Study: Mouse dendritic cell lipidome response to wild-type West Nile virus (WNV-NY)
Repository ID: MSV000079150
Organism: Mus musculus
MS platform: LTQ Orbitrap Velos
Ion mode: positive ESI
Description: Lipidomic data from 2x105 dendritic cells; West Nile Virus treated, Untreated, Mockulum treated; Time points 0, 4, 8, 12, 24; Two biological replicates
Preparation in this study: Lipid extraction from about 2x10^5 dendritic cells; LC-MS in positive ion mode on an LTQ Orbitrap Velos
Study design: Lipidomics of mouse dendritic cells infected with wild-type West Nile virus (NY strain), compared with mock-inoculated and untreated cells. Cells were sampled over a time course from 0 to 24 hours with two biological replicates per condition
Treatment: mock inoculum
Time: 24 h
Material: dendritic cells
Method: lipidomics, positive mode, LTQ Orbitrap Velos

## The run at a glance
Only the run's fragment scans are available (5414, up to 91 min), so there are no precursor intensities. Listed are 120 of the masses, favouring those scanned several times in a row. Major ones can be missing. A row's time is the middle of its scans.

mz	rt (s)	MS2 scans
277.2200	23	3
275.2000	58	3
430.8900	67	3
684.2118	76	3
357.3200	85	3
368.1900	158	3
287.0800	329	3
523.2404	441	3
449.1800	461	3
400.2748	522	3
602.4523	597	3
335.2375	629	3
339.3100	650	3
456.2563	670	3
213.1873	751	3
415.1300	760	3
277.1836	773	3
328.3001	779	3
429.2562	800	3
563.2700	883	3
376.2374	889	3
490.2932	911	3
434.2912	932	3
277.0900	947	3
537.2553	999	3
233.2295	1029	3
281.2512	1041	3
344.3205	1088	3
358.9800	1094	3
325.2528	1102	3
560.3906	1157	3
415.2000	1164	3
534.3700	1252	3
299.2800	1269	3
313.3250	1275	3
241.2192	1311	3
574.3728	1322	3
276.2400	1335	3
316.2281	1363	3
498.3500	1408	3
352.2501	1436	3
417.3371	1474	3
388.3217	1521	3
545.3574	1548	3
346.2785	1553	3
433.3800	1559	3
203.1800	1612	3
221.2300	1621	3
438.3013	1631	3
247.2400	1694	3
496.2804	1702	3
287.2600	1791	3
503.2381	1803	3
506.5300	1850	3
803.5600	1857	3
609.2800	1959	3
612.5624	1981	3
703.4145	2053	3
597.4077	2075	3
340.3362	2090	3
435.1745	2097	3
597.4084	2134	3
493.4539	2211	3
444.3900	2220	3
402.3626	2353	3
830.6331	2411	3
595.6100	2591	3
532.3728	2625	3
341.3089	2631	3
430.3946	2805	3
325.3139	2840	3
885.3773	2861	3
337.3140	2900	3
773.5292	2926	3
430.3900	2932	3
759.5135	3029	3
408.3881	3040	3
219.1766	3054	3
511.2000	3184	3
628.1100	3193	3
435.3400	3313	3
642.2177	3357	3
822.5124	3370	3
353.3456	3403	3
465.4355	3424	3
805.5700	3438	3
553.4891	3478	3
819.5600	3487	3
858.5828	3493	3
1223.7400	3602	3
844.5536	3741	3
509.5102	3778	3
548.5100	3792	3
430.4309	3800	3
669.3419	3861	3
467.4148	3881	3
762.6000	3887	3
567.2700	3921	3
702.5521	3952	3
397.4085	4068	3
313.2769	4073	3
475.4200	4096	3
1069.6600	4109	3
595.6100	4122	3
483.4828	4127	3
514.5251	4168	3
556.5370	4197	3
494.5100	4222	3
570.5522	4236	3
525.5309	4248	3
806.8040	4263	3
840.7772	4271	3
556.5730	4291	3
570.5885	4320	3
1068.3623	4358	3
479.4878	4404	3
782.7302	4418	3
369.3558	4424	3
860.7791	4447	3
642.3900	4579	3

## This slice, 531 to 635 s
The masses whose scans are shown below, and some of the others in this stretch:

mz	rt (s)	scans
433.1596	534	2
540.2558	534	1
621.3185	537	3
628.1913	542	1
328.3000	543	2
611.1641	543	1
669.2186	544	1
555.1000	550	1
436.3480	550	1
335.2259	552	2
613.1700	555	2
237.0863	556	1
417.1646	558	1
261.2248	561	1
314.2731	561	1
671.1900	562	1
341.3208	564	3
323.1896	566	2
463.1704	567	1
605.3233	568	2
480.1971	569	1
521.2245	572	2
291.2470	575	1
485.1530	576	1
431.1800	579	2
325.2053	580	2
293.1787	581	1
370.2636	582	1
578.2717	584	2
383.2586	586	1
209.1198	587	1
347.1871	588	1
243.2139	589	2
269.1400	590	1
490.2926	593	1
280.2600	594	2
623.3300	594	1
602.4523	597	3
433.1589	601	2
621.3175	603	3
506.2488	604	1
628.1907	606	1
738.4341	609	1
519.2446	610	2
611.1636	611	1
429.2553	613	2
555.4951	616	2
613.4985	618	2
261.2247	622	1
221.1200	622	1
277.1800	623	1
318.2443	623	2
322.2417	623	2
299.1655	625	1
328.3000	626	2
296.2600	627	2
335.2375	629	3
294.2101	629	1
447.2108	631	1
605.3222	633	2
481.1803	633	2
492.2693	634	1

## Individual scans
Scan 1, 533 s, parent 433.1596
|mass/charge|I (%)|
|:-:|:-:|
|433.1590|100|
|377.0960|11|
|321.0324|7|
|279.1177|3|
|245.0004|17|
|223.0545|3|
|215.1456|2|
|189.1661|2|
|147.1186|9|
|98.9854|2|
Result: By mass alone: 147.1186 C11H15+. No confident formula. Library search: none.

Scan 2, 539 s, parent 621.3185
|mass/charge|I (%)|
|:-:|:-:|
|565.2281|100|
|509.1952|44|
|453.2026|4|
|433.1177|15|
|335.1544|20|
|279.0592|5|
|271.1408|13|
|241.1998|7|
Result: The ion is C33H51O7P2+. A better scan would help confirm this. Some main peaks are unassigned, so the spectrum may be mixed.

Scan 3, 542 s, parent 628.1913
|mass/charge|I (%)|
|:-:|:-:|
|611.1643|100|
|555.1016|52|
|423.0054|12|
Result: Candidate ion formulas, none certain: C25H33F3NO14+ 0.14. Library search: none.

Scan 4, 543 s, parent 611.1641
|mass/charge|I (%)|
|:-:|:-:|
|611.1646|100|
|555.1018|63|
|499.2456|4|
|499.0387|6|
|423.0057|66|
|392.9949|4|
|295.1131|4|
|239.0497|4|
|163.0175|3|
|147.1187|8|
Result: Mass differences fit C4H8 to 555.1018. By mass alone: 147.1187 C11H15+. No confident formula. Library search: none.

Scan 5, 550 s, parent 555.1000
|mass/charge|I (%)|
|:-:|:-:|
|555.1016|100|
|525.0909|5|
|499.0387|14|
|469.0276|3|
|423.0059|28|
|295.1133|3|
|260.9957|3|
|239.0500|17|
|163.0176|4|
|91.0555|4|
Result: Mass differences fit CH2O to 525.0909, C4H8 to 499.0387. By mass alone: 91.0555 C7H7+. No confident formula. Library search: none.

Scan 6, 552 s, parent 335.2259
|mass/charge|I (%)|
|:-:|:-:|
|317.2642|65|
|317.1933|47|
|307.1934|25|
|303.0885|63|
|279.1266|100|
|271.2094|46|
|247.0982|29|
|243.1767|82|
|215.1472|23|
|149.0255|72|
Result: Mass differences fit CH2O2 + H2O to 271.2094. No confident formula. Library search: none.

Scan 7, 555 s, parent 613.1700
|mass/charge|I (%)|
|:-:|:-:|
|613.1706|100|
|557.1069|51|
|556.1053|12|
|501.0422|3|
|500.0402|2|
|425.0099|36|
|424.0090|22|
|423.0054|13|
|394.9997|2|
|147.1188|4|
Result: Mass differences fit C4H8 to 557.1069. By mass alone: 147.1188 C11H15+. No confident formula. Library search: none.

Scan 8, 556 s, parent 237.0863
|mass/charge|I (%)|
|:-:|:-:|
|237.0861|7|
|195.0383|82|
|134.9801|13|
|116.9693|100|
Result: Probably not a sample metabolite as such: calcium adduct ion, CaC8H21O3S+. Confidence 0.93.

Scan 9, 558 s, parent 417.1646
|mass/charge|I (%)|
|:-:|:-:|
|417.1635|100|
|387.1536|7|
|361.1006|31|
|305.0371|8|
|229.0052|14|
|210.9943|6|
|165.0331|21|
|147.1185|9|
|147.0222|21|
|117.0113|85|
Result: [M+H]+ of C19H30O6P2; a weak lead is CC(C)(C)c1ccc(OP2OCC3(COP(O)OC3)CO2)c(C(C)(C)C)c1 or something close to it. Confidence 0.52.
Candidates for C19H30O6P2 [M+H]+, with the chance of each: CC(C)(C)c1ccc(OP2OCC3(COP(O)OC3)CO2)c(C(C)(C)C)c1, p=0.35 | CC(C)(C)c1cccc(C(C)(C)C)c1OP1OCC2(COP(O)OC2)CO1 (in silico), p=0.03 | something else, p=0.62
Annotated peaks: 417.1635 = C19H31O6P2+ precursor | 387.1536 = C18H29O5P2+ | 361.1006 = C15H23O6P2+ | 305.0371 = C11H15O6P2+ | 229.0052 = C5H11O6P2+ | 210.9943 = C5H9O5P2+ | 147.1185 = C11H15+ | 147.0222 = C5H8O3P+

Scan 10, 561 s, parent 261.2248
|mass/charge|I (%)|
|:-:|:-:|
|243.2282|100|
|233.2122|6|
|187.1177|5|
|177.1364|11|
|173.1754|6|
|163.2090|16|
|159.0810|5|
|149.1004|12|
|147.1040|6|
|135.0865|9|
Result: Ion formula probably C18H29O+. A better scan would help confirm this. Some main peaks are unassigned, so the spectrum may be mixed.

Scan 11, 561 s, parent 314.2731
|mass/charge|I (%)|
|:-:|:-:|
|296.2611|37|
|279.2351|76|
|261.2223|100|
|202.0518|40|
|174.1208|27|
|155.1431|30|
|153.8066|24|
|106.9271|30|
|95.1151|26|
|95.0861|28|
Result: The ion is C18H36NO3+. A better scan would help confirm this.

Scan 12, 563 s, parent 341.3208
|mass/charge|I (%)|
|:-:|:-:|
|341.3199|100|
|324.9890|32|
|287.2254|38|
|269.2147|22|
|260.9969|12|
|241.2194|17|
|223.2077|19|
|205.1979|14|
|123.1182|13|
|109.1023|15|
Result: By mass alone: 123.1182 C9H15+, 109.1023 C8H13+. No confident formula. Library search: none.

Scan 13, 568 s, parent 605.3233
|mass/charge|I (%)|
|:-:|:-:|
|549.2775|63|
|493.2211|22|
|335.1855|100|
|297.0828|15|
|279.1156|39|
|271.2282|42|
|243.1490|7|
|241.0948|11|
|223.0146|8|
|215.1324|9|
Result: The ion is C33H51O6P2+. A better scan would help confirm this.

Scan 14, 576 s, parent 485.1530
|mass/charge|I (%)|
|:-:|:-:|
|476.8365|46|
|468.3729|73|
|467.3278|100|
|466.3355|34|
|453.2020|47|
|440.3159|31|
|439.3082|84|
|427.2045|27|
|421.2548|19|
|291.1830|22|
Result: Ion formula probably C24H31Cl2O6+.

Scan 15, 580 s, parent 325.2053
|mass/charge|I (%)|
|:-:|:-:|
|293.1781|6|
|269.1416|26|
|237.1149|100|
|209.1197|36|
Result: Likely formula C18H28O5 ([M+H]+, ion C18H29O5+). Confidence 0.82.
Annotated peaks: 293.1781 = C17H25O4+ | 269.1416 = C14H21O5+ | 237.1149 = C13H17O4+ | 209.1197 = C12H17O3+

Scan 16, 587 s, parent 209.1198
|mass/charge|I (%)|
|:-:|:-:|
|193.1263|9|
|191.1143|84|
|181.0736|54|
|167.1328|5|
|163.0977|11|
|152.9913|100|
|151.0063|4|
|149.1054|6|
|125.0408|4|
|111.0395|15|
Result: Ion formula probably C12H17O3+. May be an in-source fragment. Some main peaks are unassigned, so the spectrum may be mixed.

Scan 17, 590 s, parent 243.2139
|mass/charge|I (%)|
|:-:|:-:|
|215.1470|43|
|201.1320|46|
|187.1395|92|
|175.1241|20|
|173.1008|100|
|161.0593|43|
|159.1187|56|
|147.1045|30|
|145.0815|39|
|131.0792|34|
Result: By mass alone: 159.1187 C12H15+. No confident formula. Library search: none.

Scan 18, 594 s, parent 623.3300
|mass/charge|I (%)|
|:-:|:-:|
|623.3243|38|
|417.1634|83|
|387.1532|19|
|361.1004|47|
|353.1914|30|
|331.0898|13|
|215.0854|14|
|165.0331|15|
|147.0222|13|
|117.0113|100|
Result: Candidate ion formulas, none certain: C33H53O7P2+ 0.23. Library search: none.

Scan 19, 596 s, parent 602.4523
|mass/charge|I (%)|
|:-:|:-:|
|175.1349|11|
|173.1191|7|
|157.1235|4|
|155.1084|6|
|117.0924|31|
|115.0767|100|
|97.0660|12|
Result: Likely formula C29H60O11 ([M+NH4]+, ion C29H64NO11+). Confidence 0.71.
Candidates for C29H60O11 [M+NH4]+, with the chance of each: CC(O)COC(C)COC(C)COC(C)COC(C)COC(C)COC(C)COC(C)COC(C)COCCO (in silico), p=0.06 | CC(CO)OCC(C)OCC(C)OCC(C)OCC(C)OCC(C)OCC(C)OCC(C)OCC(C)OCCO (in silico), p=0.05 | CCOCC(O)COC(C)COC(C)COC(C)COC(C)COC(C)COC(C)COC(C)COC(C)CO, p=0.04 | CC(O)COC(C)COC(C)COC(C)COC(C)COC(C)COC(C)COC(C)COC(C)COC(C)O (in silico), p=0.03 | something else, p=0.82
Annotated peaks: 175.1349 = C9H19O3+ | 173.1191 = C9H17O3+ | 157.1235 = C9H17O2+ | 155.1084 = C9H15O2+ | 117.0924 = C6H13O2+ | 115.0767 = C6H11O2+ | 97.0660 = C6H9O+

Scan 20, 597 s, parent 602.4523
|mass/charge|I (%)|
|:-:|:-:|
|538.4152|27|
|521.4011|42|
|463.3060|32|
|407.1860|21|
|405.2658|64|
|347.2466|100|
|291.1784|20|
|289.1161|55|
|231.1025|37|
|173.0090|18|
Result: Ion formula probably C29H64NO11+. A better scan would help confirm this.

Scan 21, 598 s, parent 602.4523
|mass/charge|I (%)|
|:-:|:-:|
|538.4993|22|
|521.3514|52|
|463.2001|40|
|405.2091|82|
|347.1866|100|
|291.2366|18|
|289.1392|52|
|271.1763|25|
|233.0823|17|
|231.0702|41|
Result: Ion formula probably C29H64NO11+. A better scan would help confirm this. Some main peaks are unassigned, so the spectrum may be mixed.

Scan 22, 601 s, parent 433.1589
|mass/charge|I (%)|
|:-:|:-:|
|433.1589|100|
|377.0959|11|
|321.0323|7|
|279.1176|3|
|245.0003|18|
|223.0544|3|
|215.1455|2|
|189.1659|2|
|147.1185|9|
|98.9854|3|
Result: Mass differences fit C4H8 to 377.0959. By mass alone: 147.1185 C11H15+. Candidate ion formulas, none certain: C19H31O7P2+ 0.09. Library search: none.

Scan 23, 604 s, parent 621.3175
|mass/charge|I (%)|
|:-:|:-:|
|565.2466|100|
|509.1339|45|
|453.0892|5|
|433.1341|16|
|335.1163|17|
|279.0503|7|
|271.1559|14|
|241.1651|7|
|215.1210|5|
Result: The ion is C33H51O7P2+. A better scan would help confirm this.

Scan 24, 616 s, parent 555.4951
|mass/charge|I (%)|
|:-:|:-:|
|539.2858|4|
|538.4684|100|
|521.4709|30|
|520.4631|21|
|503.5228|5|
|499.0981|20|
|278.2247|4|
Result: Mass differences fit NH3 to 538.4684. Candidate ion formulas, none certain: C36H63N2O2+ 0.45. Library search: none.

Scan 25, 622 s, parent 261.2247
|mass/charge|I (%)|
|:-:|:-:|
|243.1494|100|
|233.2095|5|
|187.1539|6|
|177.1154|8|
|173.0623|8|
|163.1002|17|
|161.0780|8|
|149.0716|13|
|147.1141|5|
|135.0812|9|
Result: Ion formula probably C18H29O+. A better scan would help confirm this. Some main peaks are unassigned, so the spectrum may be mixed.

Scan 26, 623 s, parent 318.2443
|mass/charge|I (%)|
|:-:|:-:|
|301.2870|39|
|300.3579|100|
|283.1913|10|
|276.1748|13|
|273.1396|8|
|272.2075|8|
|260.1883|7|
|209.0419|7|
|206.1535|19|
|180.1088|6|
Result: Ion formula probably C18H33NNaO2+. Another ion of the same compound would help confirm this.

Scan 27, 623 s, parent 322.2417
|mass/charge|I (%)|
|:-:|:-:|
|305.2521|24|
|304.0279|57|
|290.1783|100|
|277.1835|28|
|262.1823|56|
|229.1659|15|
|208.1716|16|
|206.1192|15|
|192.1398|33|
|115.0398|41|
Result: Ion formula probably C19H32NO3+. A better scan would help confirm this.

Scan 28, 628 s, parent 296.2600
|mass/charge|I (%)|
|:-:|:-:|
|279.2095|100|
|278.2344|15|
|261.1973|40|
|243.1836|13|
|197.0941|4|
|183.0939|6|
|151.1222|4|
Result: The ion is C18H34NO2+. A better scan would help confirm this. Some main peaks are unassigned, so the spectrum may be mixed.

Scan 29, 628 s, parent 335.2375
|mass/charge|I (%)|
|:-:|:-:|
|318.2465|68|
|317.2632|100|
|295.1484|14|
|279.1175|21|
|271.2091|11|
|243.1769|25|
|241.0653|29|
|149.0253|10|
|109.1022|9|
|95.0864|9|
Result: By mass alone: 109.1022 C8H13+, 95.0864 C7H11+. No confident formula. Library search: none.

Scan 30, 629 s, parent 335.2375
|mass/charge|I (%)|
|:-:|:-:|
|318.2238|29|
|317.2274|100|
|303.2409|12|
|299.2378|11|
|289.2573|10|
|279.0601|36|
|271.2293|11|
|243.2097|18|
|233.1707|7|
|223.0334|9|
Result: Ion formula probably C17H36O4P+.

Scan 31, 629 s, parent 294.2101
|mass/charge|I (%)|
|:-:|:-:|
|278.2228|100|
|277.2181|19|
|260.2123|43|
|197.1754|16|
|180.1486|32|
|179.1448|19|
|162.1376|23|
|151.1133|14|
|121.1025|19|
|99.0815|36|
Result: No confident formula. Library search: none.

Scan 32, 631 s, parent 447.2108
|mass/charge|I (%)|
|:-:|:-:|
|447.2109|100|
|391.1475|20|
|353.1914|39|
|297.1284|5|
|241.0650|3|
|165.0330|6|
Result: Mass differences fit C4H8 to 391.1475. Candidate ion formulas, none certain: C21H37O6P2+ 0.12. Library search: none.

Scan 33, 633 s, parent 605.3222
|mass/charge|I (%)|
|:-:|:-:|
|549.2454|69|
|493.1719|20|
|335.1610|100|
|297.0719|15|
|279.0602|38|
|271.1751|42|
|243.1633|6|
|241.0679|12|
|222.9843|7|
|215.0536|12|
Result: [M+H]+ of C33H50O6P2, probably Bis (2,4-di-tert-butylphenyl) pentaerythritol diphosphite, CC(C)(C)c1ccc(OP2OCC3(CO2)COP(Oc2ccc(C(C)(C)C)cc2C(C)(C)C)OC3)c(C(C)(C)C)c1. A better scan would help confirm this. Confidence 0.73.
Candidates for C33H50O6P2 [M+H]+, with the chance of each: Bis (2,4-di-tert-butylphenyl) pentaerythritol diphosphite, CC(C)(C)c1ccc(OP2OCC3(CO2)COP(Oc2ccc(C(C)(C)C)cc2C(C)(C)C)OC3)c(C(C)(C)C)c1, p=0.73 | something else, p=0.27
Annotated peaks: 297.0719 = C17H14O3P+

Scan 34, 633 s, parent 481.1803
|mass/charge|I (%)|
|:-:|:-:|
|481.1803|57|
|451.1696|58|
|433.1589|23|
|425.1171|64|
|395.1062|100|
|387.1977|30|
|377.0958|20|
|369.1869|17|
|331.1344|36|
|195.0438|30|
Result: Mass differences fit CH2O to 451.1696, C4H8 to 425.1171. Candidate ion formulas, none certain: C20H35O9P2+ 0.09. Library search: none.

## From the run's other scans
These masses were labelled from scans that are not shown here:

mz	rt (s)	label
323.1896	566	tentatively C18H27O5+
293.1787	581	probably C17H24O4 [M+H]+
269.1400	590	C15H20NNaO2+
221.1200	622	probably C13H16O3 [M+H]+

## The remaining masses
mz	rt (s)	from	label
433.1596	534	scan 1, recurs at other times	not assigned (perhaps background, or a peak's tail)
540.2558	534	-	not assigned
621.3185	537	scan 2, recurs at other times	probably C33H51O7P2+ (the spectrum may be mixed) (perhaps background, or a peak's tail)
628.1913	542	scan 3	not assigned
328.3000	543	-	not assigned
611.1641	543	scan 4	not assigned
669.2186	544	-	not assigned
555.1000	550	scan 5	not assigned
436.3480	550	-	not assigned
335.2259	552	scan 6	not assigned
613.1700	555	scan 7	not assigned
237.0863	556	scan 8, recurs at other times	probably a calcium adduct ion (perhaps background, or a peak's tail)
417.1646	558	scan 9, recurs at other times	tentatively CC(C)(C)c1ccc(OP2OCC3(COP(O)OC3)CO2)c(C(C)(C)C)c1 or an isomer, C19H30O6P2 [M+H]+, usually a lab contaminant (perhaps background, or a peak's tail)
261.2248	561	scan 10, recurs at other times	tentatively C18H29O+ (the spectrum may be mixed) (perhaps background, or a peak's tail)
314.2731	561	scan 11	probably C18H36NO3+
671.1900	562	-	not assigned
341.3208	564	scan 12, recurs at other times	not assigned (perhaps background, or a peak's tail)
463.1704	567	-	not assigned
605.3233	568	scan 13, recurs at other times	probably C33H51O6P2+ (perhaps background, or a peak's tail)
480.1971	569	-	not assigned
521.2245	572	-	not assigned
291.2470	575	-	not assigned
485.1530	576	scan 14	tentatively C24H31Cl2O6+
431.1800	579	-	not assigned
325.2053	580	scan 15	probably C18H28O5 [M+H]+
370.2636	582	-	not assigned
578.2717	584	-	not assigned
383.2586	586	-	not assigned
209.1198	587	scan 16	tentatively C12H17O3+ (the spectrum may be mixed)
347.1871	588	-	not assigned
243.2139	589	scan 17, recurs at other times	not assigned (perhaps background, or a peak's tail)
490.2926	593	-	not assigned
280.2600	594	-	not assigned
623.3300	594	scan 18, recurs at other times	not assigned (perhaps background, or a peak's tail)
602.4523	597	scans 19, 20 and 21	probably C29H60O11 [M+NH4]+
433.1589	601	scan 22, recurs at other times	not assigned (perhaps background, or a peak's tail)
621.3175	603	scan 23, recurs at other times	probably C33H51O7P2+ (perhaps background, or a peak's tail)
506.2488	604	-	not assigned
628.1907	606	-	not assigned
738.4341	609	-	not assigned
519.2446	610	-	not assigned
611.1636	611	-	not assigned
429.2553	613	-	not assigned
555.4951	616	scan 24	not assigned
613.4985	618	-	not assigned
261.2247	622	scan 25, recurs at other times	tentatively C18H29O+ (the spectrum may be mixed) (perhaps background, or a peak's tail)
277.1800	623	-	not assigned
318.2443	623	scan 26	tentatively C18H33NNaO2+
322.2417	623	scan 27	tentatively C19H32NO3+
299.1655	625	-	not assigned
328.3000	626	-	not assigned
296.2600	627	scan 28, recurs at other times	probably C18H34NO2+ (the spectrum may be mixed) (perhaps background, or a peak's tail)
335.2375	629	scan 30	tentatively C17H36O4P+
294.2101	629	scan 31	not assigned
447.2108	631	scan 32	not assigned
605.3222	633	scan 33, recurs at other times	likely Bis (2,4-di-tert-butylphenyl) pentaerythritol diphosphite, C33H50O6P2 [M+H]+, usually a lab contaminant (perhaps background, or a peak's tail)
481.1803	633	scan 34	not assigned
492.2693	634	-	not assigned